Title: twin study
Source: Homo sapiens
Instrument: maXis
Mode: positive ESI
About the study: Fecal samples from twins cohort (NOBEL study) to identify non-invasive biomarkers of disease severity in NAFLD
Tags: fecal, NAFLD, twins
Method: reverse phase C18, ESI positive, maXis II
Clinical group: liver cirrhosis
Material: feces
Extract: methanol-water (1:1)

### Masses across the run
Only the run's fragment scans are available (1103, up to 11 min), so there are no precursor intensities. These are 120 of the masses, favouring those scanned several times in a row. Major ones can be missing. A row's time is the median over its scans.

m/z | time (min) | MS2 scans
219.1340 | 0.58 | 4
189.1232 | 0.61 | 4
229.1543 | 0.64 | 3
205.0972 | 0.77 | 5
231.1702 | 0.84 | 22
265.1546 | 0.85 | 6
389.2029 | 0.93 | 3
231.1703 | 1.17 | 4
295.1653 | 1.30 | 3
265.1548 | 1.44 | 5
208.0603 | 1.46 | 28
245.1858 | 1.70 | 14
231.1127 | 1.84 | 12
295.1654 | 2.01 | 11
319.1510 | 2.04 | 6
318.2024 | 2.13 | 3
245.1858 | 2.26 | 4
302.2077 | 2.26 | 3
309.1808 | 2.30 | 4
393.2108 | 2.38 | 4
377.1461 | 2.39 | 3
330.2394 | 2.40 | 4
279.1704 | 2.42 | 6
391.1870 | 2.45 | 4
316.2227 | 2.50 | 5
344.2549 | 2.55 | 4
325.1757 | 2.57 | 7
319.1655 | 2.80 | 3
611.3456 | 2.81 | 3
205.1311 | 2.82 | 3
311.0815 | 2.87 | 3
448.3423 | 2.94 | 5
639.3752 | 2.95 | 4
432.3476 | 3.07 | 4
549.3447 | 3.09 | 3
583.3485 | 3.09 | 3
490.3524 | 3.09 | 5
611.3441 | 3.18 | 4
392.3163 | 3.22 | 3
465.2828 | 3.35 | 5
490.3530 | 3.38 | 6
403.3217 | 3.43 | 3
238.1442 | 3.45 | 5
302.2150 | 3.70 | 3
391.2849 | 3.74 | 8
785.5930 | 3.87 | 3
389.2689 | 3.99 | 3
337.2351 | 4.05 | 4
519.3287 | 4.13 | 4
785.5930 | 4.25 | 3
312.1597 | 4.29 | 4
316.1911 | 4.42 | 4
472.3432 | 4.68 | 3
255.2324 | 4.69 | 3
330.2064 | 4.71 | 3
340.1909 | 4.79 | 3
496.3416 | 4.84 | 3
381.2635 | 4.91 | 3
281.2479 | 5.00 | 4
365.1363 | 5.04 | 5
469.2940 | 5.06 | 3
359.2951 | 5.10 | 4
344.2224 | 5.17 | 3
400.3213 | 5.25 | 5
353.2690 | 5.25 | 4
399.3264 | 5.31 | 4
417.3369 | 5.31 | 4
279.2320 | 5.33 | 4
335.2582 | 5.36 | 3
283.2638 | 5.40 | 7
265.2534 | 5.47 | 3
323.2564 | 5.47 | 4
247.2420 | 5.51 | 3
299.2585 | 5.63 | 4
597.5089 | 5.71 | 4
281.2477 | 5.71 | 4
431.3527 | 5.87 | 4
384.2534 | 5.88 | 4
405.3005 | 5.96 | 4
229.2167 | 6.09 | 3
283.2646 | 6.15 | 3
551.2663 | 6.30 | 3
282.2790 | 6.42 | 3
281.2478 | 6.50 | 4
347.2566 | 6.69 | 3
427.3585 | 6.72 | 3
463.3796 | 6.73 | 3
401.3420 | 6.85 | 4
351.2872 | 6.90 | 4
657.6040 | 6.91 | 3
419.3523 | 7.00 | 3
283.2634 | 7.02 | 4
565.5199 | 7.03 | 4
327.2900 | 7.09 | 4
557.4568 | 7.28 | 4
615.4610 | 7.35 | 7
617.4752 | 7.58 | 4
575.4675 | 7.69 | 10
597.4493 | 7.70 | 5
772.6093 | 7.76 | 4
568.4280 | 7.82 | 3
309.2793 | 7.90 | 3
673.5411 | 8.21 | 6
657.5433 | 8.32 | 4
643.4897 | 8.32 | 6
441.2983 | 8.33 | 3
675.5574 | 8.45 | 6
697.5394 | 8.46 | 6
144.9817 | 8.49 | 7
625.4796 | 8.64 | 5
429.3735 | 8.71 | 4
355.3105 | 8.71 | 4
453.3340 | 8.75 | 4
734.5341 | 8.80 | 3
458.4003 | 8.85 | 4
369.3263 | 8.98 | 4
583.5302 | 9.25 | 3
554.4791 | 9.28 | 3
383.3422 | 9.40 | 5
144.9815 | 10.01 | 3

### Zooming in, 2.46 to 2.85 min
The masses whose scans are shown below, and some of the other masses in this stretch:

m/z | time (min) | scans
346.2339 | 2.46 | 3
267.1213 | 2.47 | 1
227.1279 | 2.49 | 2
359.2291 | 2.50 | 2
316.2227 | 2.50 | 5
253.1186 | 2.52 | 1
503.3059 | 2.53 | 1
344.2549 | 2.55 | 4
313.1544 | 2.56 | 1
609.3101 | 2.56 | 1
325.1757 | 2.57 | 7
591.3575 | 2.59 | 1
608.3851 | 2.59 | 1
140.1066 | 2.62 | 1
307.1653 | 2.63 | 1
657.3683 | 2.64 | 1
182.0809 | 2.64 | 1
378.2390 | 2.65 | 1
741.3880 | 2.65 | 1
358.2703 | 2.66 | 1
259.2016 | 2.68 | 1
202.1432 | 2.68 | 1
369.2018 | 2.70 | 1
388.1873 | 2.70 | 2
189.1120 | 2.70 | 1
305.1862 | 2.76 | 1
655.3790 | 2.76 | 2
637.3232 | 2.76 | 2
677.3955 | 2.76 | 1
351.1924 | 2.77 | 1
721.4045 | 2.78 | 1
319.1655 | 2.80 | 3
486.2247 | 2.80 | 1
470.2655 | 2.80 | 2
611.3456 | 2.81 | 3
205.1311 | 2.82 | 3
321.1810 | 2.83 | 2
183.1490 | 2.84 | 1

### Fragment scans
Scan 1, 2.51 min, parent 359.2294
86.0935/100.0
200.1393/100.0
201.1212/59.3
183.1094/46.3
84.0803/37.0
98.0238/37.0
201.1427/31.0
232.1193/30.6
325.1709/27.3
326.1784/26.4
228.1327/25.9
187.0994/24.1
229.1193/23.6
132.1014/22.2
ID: The ion is C16H31N4O5+. A better scan would help confirm this.

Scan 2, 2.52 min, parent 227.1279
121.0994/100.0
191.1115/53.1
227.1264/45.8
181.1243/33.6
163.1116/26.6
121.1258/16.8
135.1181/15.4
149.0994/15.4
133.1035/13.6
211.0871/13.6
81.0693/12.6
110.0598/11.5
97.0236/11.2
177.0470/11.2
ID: C12H19O4+; most likely C12H18O4 as [M+H]+. No structure assigned. Much of the strong signal is not assigned to this ion.

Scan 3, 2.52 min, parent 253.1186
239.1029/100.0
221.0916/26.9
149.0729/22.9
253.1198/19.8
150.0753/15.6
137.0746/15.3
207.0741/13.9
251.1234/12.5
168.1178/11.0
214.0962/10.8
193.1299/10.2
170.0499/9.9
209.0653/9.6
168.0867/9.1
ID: C12H17N2O4+; most likely C12H16N2O4 as [M+H]+. No structure assigned.
Peaks: 150.0753: C5H12NO4+ loss of C7H5N; 221.0916: C11H13N2O3+ loss of CH4O; 239.1029: C11H15N2O4+ loss of CH2; 253.1198: C12H17N2O4+ precursor

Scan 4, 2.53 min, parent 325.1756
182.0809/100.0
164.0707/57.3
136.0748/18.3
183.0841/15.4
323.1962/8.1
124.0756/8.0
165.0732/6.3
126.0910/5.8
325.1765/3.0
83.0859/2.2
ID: C16H25N2O5+; most likely C16H24N2O5 as [M+H]+. No structure assigned. A better scan would help confirm this.
Peaks: 124.0756: C7H10NO+; 126.0910: C7H12NO+ loss of C9H13NO4; 136.0748: C8H10NO+ loss of C8H15NO4; 164.0707: C9H10NO2+ loss of C7H15NO3; 182.0809: C9H12NO3+ loss of C7H13NO2; 325.1765: C16H25N2O5+ precursor

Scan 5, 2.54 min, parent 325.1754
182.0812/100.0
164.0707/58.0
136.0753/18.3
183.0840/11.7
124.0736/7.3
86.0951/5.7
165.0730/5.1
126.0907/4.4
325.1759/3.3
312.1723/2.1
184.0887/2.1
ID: C16H25N2O5+; most likely C16H24N2O5 as [M+H]+. No structure assigned. A better scan would help confirm this.
Peaks: 126.0907: C7H12NO+ loss of C9H13NO4; 136.0753: C8H10NO+ loss of C8H15NO4; 164.0707: C9H10NO2+ loss of C7H15NO3; 182.0812: C9H12NO3+ loss of C7H13NO2; 325.1759: C16H25N2O5+ precursor

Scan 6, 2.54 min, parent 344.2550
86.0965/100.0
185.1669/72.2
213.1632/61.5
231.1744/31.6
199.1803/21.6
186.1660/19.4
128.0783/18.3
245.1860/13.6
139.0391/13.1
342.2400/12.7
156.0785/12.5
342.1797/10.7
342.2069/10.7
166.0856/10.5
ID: Tentative composition C17H34N3O4+. A better scan would help confirm this.
Peaks: 86.0965: C5H12N+; 139.0391: C7H7O3+; 166.0856: C9H12NO2+; 199.1803: C11H23N2O+ loss of C6H11NO3; 213.1632: C16H21+; 231.1744: C16H23O+; 245.1860: C12H25N2O3+ loss of C5H9NO
Possible structures for C17H33N3O4 [M+H]+ (probability): Val-Ile-Ile, CCC(C)C(NC(=O)C(NC(=O)C(N)C(C)C)C(C)CC)C(=O)O (18%); Ile-Val-Leu, CCC(C)C(N)C(=O)NC(C(=O)NC(CC(C)C)C(=O)O)C(C)C (4%); Leu-Val-Ile, CCC(C)C(NC(=O)C(NC(=O)C(N)CC(C)C)C(C)C)C(=O)O (4%); Val-Ile-Leu, CCC(C)C(NC(=O)C(N)C(C)C)C(=O)NC(CC(C)C)C(=O)O (3%); something else (71%)

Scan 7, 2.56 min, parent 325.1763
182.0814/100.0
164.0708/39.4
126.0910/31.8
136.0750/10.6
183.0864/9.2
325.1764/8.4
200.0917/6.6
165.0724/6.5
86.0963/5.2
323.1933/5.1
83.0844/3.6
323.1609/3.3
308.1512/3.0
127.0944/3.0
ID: C16H25N2O5+; most likely C16H24N2O5 as [M+H]+. No structure assigned. A better scan would help confirm this.
Peaks: 86.0963: C5H12N+; 126.0910: C7H12NO+ loss of C9H13NO4; 136.0750: C8H10NO+ loss of C8H15NO4; 164.0708: C9H10NO2+ loss of C7H15NO3; 182.0814: C9H12NO3+ loss of C7H13NO2; 200.0917: C9H14NO4+ loss of C7H11NO; 325.1764: C16H25N2O5+ precursor

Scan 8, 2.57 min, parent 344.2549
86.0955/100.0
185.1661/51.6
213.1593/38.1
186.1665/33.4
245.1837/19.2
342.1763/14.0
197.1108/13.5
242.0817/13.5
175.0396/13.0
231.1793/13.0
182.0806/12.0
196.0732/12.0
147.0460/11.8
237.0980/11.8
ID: Tentative composition C17H34N3O4+. A better scan would help confirm this.

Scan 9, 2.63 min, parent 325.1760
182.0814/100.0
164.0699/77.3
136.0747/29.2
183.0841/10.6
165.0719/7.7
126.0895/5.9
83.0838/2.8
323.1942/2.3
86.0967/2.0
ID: Tentative composition C16H25N2O5+. A better scan would help confirm this.
Peaks: 136.0747: C8H10NO+ loss of C8H15NO4; 164.0699: C9H10NO2+ loss of C7H15NO3; 182.0814: C9H12NO3+ loss of C7H13NO2

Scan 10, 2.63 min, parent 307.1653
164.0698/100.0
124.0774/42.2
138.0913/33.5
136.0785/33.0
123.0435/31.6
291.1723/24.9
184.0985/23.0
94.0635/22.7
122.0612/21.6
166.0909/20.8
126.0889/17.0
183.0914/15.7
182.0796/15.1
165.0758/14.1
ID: Tentative composition C16H23N2O4+.

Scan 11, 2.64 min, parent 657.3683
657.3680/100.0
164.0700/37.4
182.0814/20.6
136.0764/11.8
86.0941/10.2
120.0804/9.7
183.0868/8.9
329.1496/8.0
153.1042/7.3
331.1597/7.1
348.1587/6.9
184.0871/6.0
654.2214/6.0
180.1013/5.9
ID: Low-mass fragments fit 136.0764 C8H10NO+, 120.0804 C8H10N+. Commonly read as 136.0764 (tyrosine immonium), 120.0804 (phenylalanine immonium), though other structures fit. Formula: undetermined. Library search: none.

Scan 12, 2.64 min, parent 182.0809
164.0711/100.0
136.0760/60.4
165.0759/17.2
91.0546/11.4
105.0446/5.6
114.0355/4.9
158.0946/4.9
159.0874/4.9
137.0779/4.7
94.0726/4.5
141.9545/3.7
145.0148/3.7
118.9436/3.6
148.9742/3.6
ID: C9H12NO3+; most likely C9H11NO3 as [M+H]+. No structure assigned. A better scan would help confirm this.
Peaks: 91.0546: C7H7+ loss of C2H5NO3; 136.0760: C8H10NO+ loss of CH2O2; 164.0711: C9H10NO2+ loss of H2O

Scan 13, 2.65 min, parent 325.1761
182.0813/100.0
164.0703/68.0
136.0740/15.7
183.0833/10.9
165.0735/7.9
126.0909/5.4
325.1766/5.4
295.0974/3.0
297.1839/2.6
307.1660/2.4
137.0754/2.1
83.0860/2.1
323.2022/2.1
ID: Tentative composition C16H25N2O5+. A better scan would help confirm this.
Peaks: 126.0909: C7H12NO+ loss of C9H13NO4; 164.0703: C9H10NO2+ loss of C7H15NO3; 182.0813: C9H12NO3+ loss of C7H13NO2; 325.1766: C16H25N2O5+ precursor

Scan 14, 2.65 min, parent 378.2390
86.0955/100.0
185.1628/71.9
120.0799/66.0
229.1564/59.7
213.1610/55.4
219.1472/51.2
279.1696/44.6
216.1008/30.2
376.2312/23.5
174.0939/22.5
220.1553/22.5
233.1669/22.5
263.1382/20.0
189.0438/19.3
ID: C20H32N3O4+; most likely C20H31N3O4 as [M+H]+. No structure assigned. A better scan would help confirm this.
Peaks: 86.0955: C5H12N+; 120.0799: C8H10N+; 216.1008: C13H14NO2+ loss of C7H18N2O2; 219.1472: C13H19N2O+ loss of C7H13NO3; 220.1553: C13H20N2O+•; 229.1564: C14H19N3+•; 263.1382: C14H19N2O3+ loss of C6H13NO; 279.1696: C15H23N2O3+ loss of C5H9NO
Possible structures for C20H31N3O4 [M+H]+ (probability): Val-Ile-Phe, CCC(C)C(NC(=O)C(N)C(C)C)C(=O)NC(Cc1ccccc1)C(=O)O (13%); Val-Leu-Phe, CC(C)CC(NC(=O)C(N)C(C)C)C(=O)NC(Cc1ccccc1)C(=O)O (11%); Phe-Val-Ile, CCC(C)C(NC(=O)C(NC(=O)C(N)Cc1ccccc1)C(C)C)C(=O)O (5%); Phe-Val-Leu, CC(C)CC(NC(=O)C(NC(=O)C(N)Cc1ccccc1)C(C)C)C(=O)O (3%); something else (68%)

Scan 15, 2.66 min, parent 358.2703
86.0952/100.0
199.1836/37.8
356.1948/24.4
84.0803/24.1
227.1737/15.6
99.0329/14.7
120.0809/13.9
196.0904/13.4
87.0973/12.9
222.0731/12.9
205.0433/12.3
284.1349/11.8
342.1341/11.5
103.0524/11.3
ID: Tentative composition C18H36N3O4+. A better scan would help confirm this.

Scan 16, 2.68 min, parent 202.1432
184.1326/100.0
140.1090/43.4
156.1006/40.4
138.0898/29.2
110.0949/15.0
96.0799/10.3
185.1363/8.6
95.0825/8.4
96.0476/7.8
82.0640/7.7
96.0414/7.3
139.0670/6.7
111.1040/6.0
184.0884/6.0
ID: C10H20NO3+; most likely C10H19NO3 as [M+H]+. No structure assigned. A better scan would help confirm this.
Peaks: 82.0640: C5H8N+ loss of C5H12O3; 96.0799: C6H10N+ loss of C4H10O3; 156.1006: C8H14NO2+ loss of C2H6O; 184.1326: C10H18NO2+ loss of H2O

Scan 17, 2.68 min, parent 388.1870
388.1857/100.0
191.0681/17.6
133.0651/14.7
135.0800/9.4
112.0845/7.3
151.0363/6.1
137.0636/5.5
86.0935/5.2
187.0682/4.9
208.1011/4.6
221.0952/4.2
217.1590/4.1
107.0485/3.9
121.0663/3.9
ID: Formula: undetermined. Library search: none.

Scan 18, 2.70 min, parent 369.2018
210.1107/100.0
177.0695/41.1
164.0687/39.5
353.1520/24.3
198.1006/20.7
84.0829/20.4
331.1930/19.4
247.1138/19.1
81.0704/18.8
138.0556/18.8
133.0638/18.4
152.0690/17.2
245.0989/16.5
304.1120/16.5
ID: Low-mass fragments fit 138.0556 C7H8NO2+, 81.0704 C6H9+. Formula: undetermined. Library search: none.

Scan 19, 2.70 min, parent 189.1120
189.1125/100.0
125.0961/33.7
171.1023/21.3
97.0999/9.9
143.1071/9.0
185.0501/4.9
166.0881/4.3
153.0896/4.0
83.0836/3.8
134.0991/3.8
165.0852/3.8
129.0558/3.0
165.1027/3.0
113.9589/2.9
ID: [M+H]+ of C9H16O4; best candidate, uncertain: Azelaic acid, O=C(O)CCCCCCCC(=O)O. Likely class: Fatty Acyls.
Peaks: 97.0999: C7H13+ loss of C2H4O4; 125.0961: C8H13O+ loss of CH2O2 + H2O; 143.1071: C8H15O2+ loss of CH2O2; 189.1125: C9H17O4+ precursor
Possible structures for C9H16O4 [M+H]+ (probability): Azelaic acid, O=C(O)CCCCCCCC(=O)O (66%); something else (34%)

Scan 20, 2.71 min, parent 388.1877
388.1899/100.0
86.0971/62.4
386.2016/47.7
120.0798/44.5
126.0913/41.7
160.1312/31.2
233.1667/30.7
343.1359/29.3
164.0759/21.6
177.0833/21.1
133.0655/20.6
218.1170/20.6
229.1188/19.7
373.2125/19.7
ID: Low-mass fragments fit 120.0798 C8H10N+, 86.0971 C5H12N+. Commonly read as 120.0798 (phenylalanine immonium), 86.0971 (leucine or isoleucine immonium), though other structures fit. Formula: undetermined. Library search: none.

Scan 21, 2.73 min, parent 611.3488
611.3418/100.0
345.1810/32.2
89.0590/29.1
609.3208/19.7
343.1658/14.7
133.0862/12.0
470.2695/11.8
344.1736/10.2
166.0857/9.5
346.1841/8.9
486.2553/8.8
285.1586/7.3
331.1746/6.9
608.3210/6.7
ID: Low-mass fragments fit 133.0862 C6H13O3+, 89.0590 C4H9O2+. Commonly read as 133.0862 (polyethylene glycol unit), 89.0590 (polyethylene glycol unit), though other structures fit. Formula: undetermined. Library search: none.

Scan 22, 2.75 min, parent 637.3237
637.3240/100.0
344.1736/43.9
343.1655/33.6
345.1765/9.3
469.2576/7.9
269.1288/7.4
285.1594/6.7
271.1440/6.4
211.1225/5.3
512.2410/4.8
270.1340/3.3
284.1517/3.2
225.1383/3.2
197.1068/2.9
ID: Tentative composition C34H45N4O8+. Another ion of the same compound would help confirm this.
Peaks: 197.1068: C13H13N2+; 211.1225: C14H15N2+; 225.1383: C15H17N2+; 269.1288: C16H17N2O2+; 271.1440: C16H19N2O2+; 285.1594: C17H21N2O2+; 343.1655: C19H23N2O4+; 344.1736: C22H22N3O+; 637.3240: C34H45N4O8+ precursor

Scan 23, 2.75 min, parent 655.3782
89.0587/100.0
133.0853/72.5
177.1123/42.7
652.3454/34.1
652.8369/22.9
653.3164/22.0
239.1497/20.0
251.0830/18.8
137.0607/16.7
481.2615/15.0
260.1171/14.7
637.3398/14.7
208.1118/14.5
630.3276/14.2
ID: Low-mass fragments fit 89.0587 C4H9O2+. Commonly read as 89.0587 (polyethylene glycol unit), though other structures fit. Formula: undetermined. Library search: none.

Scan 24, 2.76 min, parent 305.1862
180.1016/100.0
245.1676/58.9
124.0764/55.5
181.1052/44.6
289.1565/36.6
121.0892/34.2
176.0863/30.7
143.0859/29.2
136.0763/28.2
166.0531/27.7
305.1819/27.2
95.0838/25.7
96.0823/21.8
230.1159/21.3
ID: Tentative composition C17H25N2O3+. A better scan would help confirm this.

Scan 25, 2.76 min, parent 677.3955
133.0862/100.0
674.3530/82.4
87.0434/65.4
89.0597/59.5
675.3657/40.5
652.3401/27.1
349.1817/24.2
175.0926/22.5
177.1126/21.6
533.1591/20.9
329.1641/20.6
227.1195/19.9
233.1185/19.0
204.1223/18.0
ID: Low-mass fragments fit 133.0862 C6H13O3+, 89.0597 C4H9O2+, 87.0434 C4H7O2+. Commonly read as 133.0862 (polyethylene glycol unit), 89.0597 (polyethylene glycol unit), though other structures fit. Formula: undetermined. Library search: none.

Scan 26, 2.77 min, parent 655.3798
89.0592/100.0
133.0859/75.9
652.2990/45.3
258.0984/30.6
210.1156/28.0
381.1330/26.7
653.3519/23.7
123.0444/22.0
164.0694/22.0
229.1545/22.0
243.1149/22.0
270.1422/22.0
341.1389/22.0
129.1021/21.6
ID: Low-mass fragments fit 133.0859 C6H13O3+, 123.0444 C7H7O2+, 89.0592 C4H9O2+. Commonly read as 133.0859 (polyethylene glycol unit), 89.0592 (polyethylene glycol unit), though other structures fit. Formula: undetermined. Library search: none.

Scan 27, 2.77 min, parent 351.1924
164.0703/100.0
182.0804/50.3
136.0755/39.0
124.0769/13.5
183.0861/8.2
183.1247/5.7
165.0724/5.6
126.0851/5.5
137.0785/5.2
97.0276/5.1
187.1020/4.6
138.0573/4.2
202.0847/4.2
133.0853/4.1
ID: Tentative composition C18H27N2O5+. A better scan would help confirm this.
Peaks: 97.0276: C5H5O2+; 136.0755: C8H10NO+; 164.0703: C9H10NO2+ loss of C9H17NO3; 182.0804: C9H12NO3+ loss of C9H15NO2; 202.0847: C12H12NO2+ loss of C6H15NO3

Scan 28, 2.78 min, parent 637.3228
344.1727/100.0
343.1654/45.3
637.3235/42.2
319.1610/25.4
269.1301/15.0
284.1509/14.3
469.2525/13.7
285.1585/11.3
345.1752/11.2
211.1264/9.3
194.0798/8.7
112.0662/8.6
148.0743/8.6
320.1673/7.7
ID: Tentative composition C34H45N4O8+. Another ion of the same compound would help confirm this.
Peaks: 194.0798: C10H12NO3+; 269.1301: C21H17+; 284.1509: C17H20N2O2+•; 285.1585: C17H21N2O2+; 319.1610: C12H23N4O6+; 343.1654: C19H23N2O4+; 469.2525: C23H37N2O8+ loss of C11H8N2; 637.3235: C34H45N4O8+ precursor

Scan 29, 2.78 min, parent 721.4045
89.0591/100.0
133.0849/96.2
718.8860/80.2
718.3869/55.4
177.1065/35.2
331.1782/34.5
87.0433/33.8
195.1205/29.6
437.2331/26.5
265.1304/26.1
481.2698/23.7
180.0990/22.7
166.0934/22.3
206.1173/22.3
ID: Low-mass fragments fit 89.0591 C4H9O2+, 87.0433 C4H7O2+. Commonly read as 89.0591 (polyethylene glycol unit), though other structures fit. Formula: undetermined. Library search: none.

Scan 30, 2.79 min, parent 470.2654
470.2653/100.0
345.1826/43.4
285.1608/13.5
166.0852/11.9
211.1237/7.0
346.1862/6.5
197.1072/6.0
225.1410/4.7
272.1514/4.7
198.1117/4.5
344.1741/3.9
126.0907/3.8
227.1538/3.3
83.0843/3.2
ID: Tentative composition C26H36N3O5+.
Peaks: 126.0907: C7H12NO+; 166.0852: C9H12NO2+; 197.1072: C13H13N2+; 198.1117: C10H16NO3+; 211.1237: C14H15N2+; 227.1538: C15H19N2+; 272.1514: C16H20N2O2+•; 285.1608: C17H21N2O2+ loss of C9H15NO3; 345.1826: C24H25O2+; 470.2653: C26H36N3O5+ precursor

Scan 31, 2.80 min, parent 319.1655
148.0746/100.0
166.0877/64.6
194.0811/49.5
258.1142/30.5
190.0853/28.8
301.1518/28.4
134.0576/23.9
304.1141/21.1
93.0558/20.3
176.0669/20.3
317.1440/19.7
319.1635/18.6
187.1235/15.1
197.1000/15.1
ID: C17H23N2O4+; most likely C17H22N2O4 as [M+H]+. No structure assigned.

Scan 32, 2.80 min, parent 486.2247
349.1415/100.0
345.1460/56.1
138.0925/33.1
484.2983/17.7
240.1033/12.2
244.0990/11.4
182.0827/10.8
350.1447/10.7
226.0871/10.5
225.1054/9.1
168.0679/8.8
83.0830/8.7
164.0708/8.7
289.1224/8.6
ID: Tentative composition C26H28N7O3+.
Peaks: 164.0708: C9H10NO2+; 182.0827: C12H10N2+•; 226.0871: C14H12NO2+; 244.0990: C17H12N2+•; 289.1224: C20H17O2+ loss of C6H11N7O

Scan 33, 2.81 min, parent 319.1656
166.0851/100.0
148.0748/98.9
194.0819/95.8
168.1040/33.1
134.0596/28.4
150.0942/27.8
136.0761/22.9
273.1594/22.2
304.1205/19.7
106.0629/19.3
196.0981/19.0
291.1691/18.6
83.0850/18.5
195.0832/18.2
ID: C17H23N2O4+; most likely C17H22N2O4 as [M+H]+. No structure assigned.
Peaks: 83.0850: C6H11+; 134.0596: C8H8NO+ loss of C9H15NO3; 136.0761: C8H10NO+ loss of C9H13NO3; 148.0748: C9H10NO+ loss of C8H13NO3; 166.0851: C9H12NO2+ loss of C8H11NO2; 194.0819: C10H12NO3+ loss of C7H11NO; 196.0981: C13H12N2+•; 273.1594: C16H21N2O2+ loss of CH2O2; 291.1691: C16H23N2O3+ loss of CO

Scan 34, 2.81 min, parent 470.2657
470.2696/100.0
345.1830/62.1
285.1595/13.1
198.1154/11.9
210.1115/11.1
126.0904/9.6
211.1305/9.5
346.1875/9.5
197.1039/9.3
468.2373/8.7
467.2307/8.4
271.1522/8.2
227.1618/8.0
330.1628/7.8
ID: Formula: undetermined. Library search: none.

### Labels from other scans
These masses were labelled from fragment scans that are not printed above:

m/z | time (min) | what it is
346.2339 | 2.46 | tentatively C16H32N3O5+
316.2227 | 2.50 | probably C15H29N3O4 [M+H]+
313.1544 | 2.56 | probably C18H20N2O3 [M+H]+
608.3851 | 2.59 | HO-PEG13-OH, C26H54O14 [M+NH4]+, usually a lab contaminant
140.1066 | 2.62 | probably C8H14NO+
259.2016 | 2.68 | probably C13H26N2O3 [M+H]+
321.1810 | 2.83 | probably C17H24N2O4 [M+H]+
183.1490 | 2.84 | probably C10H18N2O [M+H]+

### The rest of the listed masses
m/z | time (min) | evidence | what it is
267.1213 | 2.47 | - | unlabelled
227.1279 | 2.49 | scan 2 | probably C12H18O4 [M+H]+ (the spectrum may be mixed)
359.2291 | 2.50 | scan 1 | probably C16H31N4O5+
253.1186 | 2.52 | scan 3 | probably C12H16N2O4 [M+H]+
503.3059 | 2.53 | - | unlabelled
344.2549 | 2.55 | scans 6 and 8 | tentatively C17H34N3O4+
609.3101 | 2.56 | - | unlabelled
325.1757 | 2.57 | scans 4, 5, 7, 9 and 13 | probably C16H24N2O5 [M+H]+
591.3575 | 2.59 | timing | probably [M+H]+ of the molecule that gives 608.3851 (HO-PEG13-OH), usually a lab contaminant
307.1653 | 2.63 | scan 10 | tentatively C16H23N2O4+
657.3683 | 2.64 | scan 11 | unlabelled
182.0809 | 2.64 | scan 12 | probably C9H11NO3 [M+H]+
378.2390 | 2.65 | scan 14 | probably C20H31N3O4 [M+H]+
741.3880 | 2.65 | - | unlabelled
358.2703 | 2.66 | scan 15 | tentatively C18H36N3O4+
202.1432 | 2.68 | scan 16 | probably C10H19NO3 [M+H]+
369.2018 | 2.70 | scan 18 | unlabelled
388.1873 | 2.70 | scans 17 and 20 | unlabelled
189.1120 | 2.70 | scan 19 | tentatively Azelaic acid, C9H16O4 [M+H]+
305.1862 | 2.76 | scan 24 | tentatively C17H25N2O3+
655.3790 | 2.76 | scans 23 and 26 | unlabelled
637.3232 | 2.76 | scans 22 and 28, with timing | probably [2M+H]+ of the molecule that gives 319.1655 (C17H22N2O4)
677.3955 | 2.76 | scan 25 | unlabelled
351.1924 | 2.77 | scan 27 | tentatively C18H27N2O5+
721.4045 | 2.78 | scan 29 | unlabelled
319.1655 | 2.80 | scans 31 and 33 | probably C17H22N2O4 [M+H]+
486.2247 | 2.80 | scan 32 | tentatively C26H28N7O3+
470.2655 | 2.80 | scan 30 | tentatively C26H36N3O5+
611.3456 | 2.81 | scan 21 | unlabelled
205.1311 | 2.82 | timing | probably [M+Na]+ of the molecule that gives 183.1490 (C10H18N2O)

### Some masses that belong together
- At 2.59 min, 2 masses probably come from one molecule, HO-PEG13-OH (C26H54O14), usually a lab contaminant: 608.3851 [M+NH4]+ and 591.3575 [M+H]+.
- At 2.80 min, 2 masses probably come from one molecule, C17H22N2O4: 319.1655 [M+H]+ and 637.3232 [2M+H]+.
- At 2.84 min, 2 masses probably come from one molecule, C10H18N2O: 183.1490 [M+H]+ and 205.1311 [M+Na]+.